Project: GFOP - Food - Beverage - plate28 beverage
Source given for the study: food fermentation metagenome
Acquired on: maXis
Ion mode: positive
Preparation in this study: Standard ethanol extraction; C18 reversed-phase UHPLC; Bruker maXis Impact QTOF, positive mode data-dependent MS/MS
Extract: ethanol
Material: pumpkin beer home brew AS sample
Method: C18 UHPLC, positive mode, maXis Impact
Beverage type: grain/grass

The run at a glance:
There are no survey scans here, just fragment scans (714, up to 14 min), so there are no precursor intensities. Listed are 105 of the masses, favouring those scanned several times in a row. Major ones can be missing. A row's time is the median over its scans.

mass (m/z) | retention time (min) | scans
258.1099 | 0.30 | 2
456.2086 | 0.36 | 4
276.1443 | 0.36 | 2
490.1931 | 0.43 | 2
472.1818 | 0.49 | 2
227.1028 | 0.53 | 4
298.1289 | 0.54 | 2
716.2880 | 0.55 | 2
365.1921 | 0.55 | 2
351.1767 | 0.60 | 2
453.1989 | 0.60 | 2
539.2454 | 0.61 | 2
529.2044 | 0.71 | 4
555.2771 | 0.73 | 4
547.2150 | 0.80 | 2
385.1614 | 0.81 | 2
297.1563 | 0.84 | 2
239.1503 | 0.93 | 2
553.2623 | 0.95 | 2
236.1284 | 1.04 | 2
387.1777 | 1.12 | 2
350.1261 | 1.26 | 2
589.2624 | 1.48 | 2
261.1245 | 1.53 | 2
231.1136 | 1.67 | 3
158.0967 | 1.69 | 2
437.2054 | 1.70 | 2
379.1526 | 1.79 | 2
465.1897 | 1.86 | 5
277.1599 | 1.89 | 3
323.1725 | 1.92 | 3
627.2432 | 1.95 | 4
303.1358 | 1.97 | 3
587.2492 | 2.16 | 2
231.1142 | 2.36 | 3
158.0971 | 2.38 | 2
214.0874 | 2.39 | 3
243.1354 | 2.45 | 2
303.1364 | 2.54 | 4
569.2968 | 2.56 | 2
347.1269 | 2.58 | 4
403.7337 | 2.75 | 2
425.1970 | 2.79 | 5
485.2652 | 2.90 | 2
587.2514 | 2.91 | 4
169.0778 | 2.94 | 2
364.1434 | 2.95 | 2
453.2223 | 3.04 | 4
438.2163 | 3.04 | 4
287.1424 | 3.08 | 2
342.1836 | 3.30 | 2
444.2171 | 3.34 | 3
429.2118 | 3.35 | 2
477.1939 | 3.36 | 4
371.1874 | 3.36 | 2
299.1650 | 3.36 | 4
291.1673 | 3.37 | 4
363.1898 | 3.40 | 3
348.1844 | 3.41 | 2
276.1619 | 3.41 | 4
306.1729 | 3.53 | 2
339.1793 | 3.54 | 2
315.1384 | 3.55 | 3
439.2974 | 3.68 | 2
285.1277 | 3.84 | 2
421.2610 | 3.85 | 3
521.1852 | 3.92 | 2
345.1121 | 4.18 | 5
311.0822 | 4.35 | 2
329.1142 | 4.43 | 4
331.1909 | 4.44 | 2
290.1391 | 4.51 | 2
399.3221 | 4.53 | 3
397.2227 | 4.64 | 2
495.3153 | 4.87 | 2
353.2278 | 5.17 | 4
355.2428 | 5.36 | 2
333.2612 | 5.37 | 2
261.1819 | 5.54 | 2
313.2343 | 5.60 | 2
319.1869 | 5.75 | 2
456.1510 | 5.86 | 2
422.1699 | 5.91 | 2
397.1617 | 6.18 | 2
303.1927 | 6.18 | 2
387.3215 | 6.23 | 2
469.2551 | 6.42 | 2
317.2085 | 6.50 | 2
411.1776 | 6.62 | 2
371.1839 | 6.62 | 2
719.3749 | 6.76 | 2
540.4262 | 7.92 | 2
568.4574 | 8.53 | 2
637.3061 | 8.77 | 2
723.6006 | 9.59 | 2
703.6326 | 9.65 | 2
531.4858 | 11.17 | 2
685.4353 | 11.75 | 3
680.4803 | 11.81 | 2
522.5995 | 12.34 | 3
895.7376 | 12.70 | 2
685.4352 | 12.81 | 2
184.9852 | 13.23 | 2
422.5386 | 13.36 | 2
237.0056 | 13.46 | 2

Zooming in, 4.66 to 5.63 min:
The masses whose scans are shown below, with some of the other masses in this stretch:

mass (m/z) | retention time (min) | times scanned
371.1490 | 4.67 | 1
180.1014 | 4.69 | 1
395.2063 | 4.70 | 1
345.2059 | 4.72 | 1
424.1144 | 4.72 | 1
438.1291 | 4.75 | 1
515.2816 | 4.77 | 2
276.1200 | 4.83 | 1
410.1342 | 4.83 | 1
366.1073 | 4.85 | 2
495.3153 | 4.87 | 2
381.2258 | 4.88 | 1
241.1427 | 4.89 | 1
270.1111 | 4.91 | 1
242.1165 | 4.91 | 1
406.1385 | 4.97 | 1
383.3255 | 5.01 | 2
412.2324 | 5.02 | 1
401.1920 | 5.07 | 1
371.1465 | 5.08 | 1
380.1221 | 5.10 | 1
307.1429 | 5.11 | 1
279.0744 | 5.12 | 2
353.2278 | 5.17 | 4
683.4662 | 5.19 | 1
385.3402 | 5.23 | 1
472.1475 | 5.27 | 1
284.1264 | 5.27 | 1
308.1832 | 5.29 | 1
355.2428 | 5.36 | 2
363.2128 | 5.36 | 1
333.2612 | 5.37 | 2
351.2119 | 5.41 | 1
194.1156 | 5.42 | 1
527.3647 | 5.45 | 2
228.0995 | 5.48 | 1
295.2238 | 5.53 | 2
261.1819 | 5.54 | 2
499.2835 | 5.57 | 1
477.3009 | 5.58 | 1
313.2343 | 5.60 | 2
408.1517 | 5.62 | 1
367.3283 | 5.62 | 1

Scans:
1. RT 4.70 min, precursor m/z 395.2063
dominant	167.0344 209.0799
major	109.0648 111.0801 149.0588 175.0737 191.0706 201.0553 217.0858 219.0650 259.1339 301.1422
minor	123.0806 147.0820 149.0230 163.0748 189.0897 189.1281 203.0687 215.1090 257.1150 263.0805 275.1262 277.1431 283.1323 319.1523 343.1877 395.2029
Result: Likely formula C21H30O7 ([M+H]+, ion C21H31O7+).
Annotated peaks:
395.2029 = C21H31O7+ precursor
319.1523 = C18H23O5+ (loss of C3H8O2)
301.1422 = C18H21O4+
283.1323 = C18H19O3+
277.1431 = C16H21O4+
275.1262 = C16H19O4+
259.1339 = C16H19O3+
219.0650 = C12H11O4+
217.0858 = C13H13O3+
209.0799 = C11H13O4+
201.0553 = C12H9O3+
191.0706 = C11H11O3+
189.1281 = C13H17O+
189.0897 = C12H13O2+
167.0344 = C8H7O4+
163.0748 = C10H11O2+
149.0588 = C9H9O2+
149.0230 = C8H5O3+
123.0806 = C8H11O+
111.0801 = C7H11O+
109.0648 = C7H9O+

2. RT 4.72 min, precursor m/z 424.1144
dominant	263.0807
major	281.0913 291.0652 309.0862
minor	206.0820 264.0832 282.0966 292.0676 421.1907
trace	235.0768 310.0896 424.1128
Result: Likely formula C21H17N3O7 ([M+H]+, ion C21H18N3O7+).
Annotated peaks:
424.1128 = C21H18N3O7+ precursor
309.0862 = C17H13N2O4+
291.0652 = C18H11O4+
281.0913 = C16H13N2O3+
263.0807 = C16H11N2O2+
235.0768 = C16H11O2+
206.0820 = C11H12NO3+
Candidates for C21H17N3O7 [M+H]+, with the chance of each:
17% O=C(O)CC(NC(=O)c1cc2c([nH]c3ccccc32)c(-c2ccc(CO)o2)n1)C(=O)O (in silico)
83% something else

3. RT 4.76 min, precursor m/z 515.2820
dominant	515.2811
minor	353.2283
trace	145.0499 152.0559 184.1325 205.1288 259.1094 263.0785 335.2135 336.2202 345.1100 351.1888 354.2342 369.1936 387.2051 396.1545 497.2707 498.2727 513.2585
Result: Likely formula C24H44O10 ([M+Na]+, ion C24H44NaO10+). A better scan would help confirm this.
Annotated peaks:
515.2811 = C24H44NaO10+ precursor
497.2707 = C24H42NaO9+ (loss of H2O)
353.2283 = C18H34NaO5+
145.0499 = C6H9O4+

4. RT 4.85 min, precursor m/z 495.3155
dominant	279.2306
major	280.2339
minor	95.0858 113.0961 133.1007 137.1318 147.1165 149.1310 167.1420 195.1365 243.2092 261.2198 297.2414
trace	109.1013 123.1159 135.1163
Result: Fragments with one fitting formula: 147.1165 C11H15+, 133.1007 C10H13+, 95.0858 C7H11+. No formula scored well. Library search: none.

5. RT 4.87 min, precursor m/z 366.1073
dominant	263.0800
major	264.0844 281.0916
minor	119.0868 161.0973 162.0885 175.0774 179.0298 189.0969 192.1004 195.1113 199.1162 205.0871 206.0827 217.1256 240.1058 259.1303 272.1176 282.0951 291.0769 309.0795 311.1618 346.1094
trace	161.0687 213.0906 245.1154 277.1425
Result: Likely formula C19H15N3O5 ([M+H]+, ion C19H16N3O5+). A better scan would help confirm this.
Annotated peaks:
291.0769 = C17H11N2O3+ (loss of C2H5NO2)
281.0916 = C16H13N2O3+ (loss of C3H3NO2)
263.0800 = C16H11N2O2+
213.0906 = C14H13O2+
206.0827 = C11H12NO3+
Candidates for C19H15N3O5 [M+H]+, with the chance of each:
16% O=C(O)CNC(=O)c1cc2c([nH]c3ccccc32)c(-c2ccc(CO)o2)n1 (in silico)
84% something else

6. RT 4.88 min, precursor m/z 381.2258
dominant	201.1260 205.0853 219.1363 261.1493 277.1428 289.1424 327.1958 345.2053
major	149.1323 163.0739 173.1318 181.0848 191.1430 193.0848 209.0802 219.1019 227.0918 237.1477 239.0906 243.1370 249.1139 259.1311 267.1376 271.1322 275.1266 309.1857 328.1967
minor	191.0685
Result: Likely formula C21H32O6 ([M+H]+, ion C21H33O6+).
Annotated peaks:
345.2053 = C21H29O4+ (loss of 2 H2O)
327.1958 = C21H27O3+ (loss of 3 H2O)
309.1857 = C21H25O2+
277.1428 = C16H21O4+
267.1376 = C18H19O2+
261.1493 = C16H21O3+
249.1139 = C14H17O4+
239.0906 = C12H15O5+
237.1477 = C14H21O3+
227.0918 = C11H15O5+
219.1019 = C13H15O3+
209.0802 = C11H13O4+
205.0853 = C12H13O3+
201.1260 = C14H17O+
193.0848 = C11H13O3+
191.1430 = C13H19O+
181.0848 = C10H13O3+
173.1318 = C13H17+
149.1323 = C11H17+
Candidates for C21H32O6 [M+H]+, with the chance of each:
12% CC(C)CC(=O)C1=C(O)C2(O)C(CC3C(C)(C)C(C(C)(C)O)CC32O)C1=O
5% CC(C)=CCC1C(=O)C(C(=O)CC(C)C)=C(O)C1(O)C(=O)CCC(C)(C)O (in silico)
83% something else

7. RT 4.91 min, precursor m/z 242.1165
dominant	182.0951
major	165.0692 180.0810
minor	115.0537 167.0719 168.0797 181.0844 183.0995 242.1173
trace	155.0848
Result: Likely formula C15H15NO2 ([M+H]+, ion C15H16NO2+).

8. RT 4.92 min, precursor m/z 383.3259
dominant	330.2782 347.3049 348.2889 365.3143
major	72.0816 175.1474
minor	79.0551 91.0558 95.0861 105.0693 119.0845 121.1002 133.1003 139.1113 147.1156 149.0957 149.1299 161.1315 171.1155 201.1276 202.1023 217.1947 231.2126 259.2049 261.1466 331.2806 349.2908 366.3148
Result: Likely formula C22H42N2O3 ([M+H]+, ion C22H43N2O3+).
Annotated peaks:
365.3143 = C22H41N2O2+ (loss of H2O)
348.2889 = C22H38NO2+ (loss of H2O + NH3)
347.3049 = C22H39N2O+ (loss of 2 H2O)
330.2782 = C22H36NO+ (loss of 2 H2O + NH3)
201.1276 = C14H17O+
175.1474 = C13H19+
161.1315 = C12H17+
149.0957 = C10H13O+
139.1113 = C9H15O+
133.1003 = C10H13+
121.1002 = C9H13+
119.0845 = C9H11+
105.0693 = C8H9+
95.0861 = C7H11+
79.0551 = C6H7+
72.0816 = C4H10N+

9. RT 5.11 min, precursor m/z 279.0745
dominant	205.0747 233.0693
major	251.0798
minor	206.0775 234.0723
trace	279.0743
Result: Likely formula C16H10N2O3 ([M+H]+, ion C16H11N2O3+).
Annotated peaks:
279.0743 = C16H11N2O3+ precursor
251.0798 = C15H11N2O2+ (loss of CO)
233.0693 = C15H9N2O+ (loss of CH2O2)
205.0747 = C14H9N2+ (loss of C2H2O3)
Candidates for C16H10N2O3 [M+H]+, with the chance of each:
34% 1-(furan-3-yl)-9H-pyrido[3,4-b]indole-3-carboxylic acid, O=C(O)c1cc2c([nH]c3ccccc32)c(-c2ccoc2)n1
8% Dehydroxymethylflazine, O=C(O)c1cc2c([nH]c3ccccc32)c(-c2ccco2)n1
5% 11-oxo-5,10-dihydroindolo[3,2-b]quinoline-9-carboxylic acid, O=C(O)c1cccc2c1[nH]c1c(=O)c3ccccc3[nH]c12
4% O=C(O)c1ccnc2cc(-c3cc4ccccc4o3)[nH]c12
49% something else

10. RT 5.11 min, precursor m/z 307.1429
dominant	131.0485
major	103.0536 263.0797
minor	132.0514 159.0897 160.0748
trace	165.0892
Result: [M+H]+ of C19H18N2O2; best candidate, uncertain: N-[2-(5-hydroxy-1H-indol-3-yl)ethyl]-3-phenylprop-2-enamide, O=C(C=Cc1ccccc1)NCCc1c[nH]c2ccc(O)cc12. Likely class: Indoles and derivatives.
Annotated peaks:
263.0797 = C16H11N2O2+ (loss of C3H8)
160.0748 = C10H10NO+
131.0485 = C9H7O+
103.0536 = C8H7+
Candidates for C19H18N2O2 [M+H]+, with the chance of each:
59% N-[2-(5-hydroxy-1H-indol-3-yl)ethyl]-3-phenylprop-2-enamide, O=C(C=Cc1ccccc1)NCCc1c[nH]c2ccc(O)cc12
41% something else

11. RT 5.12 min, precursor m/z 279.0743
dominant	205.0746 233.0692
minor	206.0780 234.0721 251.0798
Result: Likely formula C16H10N2O3 ([M+H]+, ion C16H11N2O3+). A better scan would help confirm this.
Annotated peaks:
251.0798 = C15H11N2O2+ (loss of CO)
205.0746 = C14H9N2+ (loss of C2H2O3)
Candidates for C16H10N2O3 [M+H]+, with the chance of each:
12% 1-(furan-3-yl)-9H-pyrido[3,4-b]indole-3-carboxylic acid, O=C(O)c1cc2c([nH]c3ccccc32)c(-c2ccoc2)n1
11% Dehydroxymethylflazine, O=C(O)c1cc2c([nH]c3ccccc32)c(-c2ccco2)n1
77% something else

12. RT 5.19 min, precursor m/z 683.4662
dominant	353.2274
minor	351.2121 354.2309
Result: Best ion formula, uncertain: C36H68NaO10+.

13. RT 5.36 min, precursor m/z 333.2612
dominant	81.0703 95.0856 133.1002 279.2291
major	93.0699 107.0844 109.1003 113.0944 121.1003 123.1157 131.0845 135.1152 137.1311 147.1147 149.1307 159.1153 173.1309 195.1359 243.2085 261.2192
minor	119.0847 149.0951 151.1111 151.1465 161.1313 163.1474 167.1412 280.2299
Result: Losses from the precursor: 3 H2O to 279.2291. Fragments with one fitting formula: 95.0856 C7H11+, 93.0699 C7H9+, 81.0703 C6H9+. No formula scored well. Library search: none.

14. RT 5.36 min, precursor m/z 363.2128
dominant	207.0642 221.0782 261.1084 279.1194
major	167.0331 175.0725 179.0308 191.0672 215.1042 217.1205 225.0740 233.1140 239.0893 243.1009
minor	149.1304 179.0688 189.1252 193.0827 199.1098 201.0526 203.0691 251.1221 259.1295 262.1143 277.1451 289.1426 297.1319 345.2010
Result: Losses from the precursor: H2O to 345.2010. No formula scored well. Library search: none.

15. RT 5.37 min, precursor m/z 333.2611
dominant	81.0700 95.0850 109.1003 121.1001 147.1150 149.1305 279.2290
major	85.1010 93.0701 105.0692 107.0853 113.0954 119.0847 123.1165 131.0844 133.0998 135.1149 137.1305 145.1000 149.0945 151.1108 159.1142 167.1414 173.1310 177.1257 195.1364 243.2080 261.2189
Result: Losses from the precursor: 3 H2O to 279.2290. Fragments with one fitting formula: 123.1165 C9H15+, 107.0853 C8H11+, 93.0701 C7H9+, 85.1010 C6H13+, 81.0700 C6H9+. No formula scored well. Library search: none.

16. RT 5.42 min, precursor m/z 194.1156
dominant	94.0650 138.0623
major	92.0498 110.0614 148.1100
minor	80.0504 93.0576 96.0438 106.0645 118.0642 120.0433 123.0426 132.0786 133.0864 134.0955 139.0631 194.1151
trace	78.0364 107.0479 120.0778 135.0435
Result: Losses from the precursor: CH2O2 to 148.1100, C2H4O2 to 134.0955. Fragments with one fitting formula: 94.0650 C6H8N+. No formula scored well. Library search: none.

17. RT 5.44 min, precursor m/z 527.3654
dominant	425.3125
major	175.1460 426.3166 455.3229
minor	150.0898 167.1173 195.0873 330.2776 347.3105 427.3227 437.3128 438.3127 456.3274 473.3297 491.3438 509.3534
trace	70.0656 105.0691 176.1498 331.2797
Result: Likely formula C28H50N2O7 ([M+H]+, ion C28H51N2O7+).
Annotated peaks:
455.3229 = C25H45NO6+•
425.3125 = C24H43NO5+•
330.2776 = C22H36NO+
195.0873 = C7H15O6+
167.1173 = C9H15N2O+
105.0691 = C8H9+
70.0656 = C4H8N+

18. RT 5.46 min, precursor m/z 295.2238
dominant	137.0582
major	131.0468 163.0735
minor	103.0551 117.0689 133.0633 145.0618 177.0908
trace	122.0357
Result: No formula scored well. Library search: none.

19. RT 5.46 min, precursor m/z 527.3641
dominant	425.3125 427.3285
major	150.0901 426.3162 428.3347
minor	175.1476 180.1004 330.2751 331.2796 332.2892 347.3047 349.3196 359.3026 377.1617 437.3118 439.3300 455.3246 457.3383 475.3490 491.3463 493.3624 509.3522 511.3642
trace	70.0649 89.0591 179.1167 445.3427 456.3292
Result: Likely formula C28H50N2O7 ([M+H]+, ion C28H51N2O7+).
Annotated peaks:
491.3463 = C28H47N2O5+ (loss of 2 H2O)
445.3427 = C27H45N2O3+
425.3125 = C24H43NO5+•
349.3196 = C22H41N2O+
347.3047 = C22H39N2O+
179.1167 = C10H15N2O+
175.1476 = C13H19+
70.0649 = C4H8N+

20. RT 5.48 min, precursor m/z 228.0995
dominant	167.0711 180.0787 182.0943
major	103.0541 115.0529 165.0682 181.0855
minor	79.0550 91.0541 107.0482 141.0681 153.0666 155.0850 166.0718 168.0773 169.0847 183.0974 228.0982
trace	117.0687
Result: Losses from the precursor: CH2O2 to 182.0943. Fragments with one fitting formula: 103.0541 C8H7+, 91.0541 C7H7+, 79.0550 C6H7+. No formula scored well. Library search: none.

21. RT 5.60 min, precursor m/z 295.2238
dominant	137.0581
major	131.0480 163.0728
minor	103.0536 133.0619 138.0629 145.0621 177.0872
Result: Formula candidates: C16H32NaO3+ 0.10. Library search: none.

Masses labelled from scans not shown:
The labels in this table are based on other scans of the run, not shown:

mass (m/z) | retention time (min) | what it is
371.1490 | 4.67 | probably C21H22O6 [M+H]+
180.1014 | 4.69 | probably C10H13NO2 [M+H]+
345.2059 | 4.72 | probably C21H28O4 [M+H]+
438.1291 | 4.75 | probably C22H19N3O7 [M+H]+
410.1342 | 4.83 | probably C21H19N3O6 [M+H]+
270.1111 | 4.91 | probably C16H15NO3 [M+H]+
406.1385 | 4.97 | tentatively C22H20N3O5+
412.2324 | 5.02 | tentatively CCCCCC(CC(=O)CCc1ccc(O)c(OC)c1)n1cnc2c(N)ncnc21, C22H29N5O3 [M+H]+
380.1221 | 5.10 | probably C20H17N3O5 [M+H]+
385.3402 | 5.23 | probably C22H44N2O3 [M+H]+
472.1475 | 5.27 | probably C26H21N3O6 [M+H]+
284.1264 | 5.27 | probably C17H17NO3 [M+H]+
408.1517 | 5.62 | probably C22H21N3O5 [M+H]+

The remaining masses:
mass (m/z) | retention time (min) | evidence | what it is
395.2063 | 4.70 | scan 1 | probably C21H30O7 [M+H]+
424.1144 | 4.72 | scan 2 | probably C21H17N3O7 [M+H]+
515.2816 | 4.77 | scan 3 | probably C24H44O10 [M+Na]+
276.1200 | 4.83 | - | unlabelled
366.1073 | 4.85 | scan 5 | probably C19H15N3O5 [M+H]+
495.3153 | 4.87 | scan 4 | unlabelled
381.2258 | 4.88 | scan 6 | probably C21H32O6 [M+H]+
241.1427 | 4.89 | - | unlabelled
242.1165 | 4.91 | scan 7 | probably C15H15NO2 [M+H]+
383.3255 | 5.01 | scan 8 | probably C22H42N2O3 [M+H]+
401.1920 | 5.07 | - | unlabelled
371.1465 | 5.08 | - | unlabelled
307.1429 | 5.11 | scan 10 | tentatively N-[2-(5-hydroxy-1H-indol-3-yl)ethyl]-3-phenylprop-2-enamide, C19H18N2O2 [M+H]+
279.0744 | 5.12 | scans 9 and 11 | probably C16H10N2O3 [M+H]+
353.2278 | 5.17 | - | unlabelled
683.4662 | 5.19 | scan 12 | tentatively C36H68NaO10+
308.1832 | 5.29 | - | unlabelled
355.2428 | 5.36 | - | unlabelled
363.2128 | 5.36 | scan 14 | unlabelled
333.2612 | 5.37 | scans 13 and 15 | unlabelled
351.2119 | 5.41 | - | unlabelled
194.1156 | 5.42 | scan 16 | unlabelled
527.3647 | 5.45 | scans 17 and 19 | probably C28H50N2O7 [M+H]+
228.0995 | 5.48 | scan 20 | unlabelled
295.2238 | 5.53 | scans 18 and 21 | unlabelled
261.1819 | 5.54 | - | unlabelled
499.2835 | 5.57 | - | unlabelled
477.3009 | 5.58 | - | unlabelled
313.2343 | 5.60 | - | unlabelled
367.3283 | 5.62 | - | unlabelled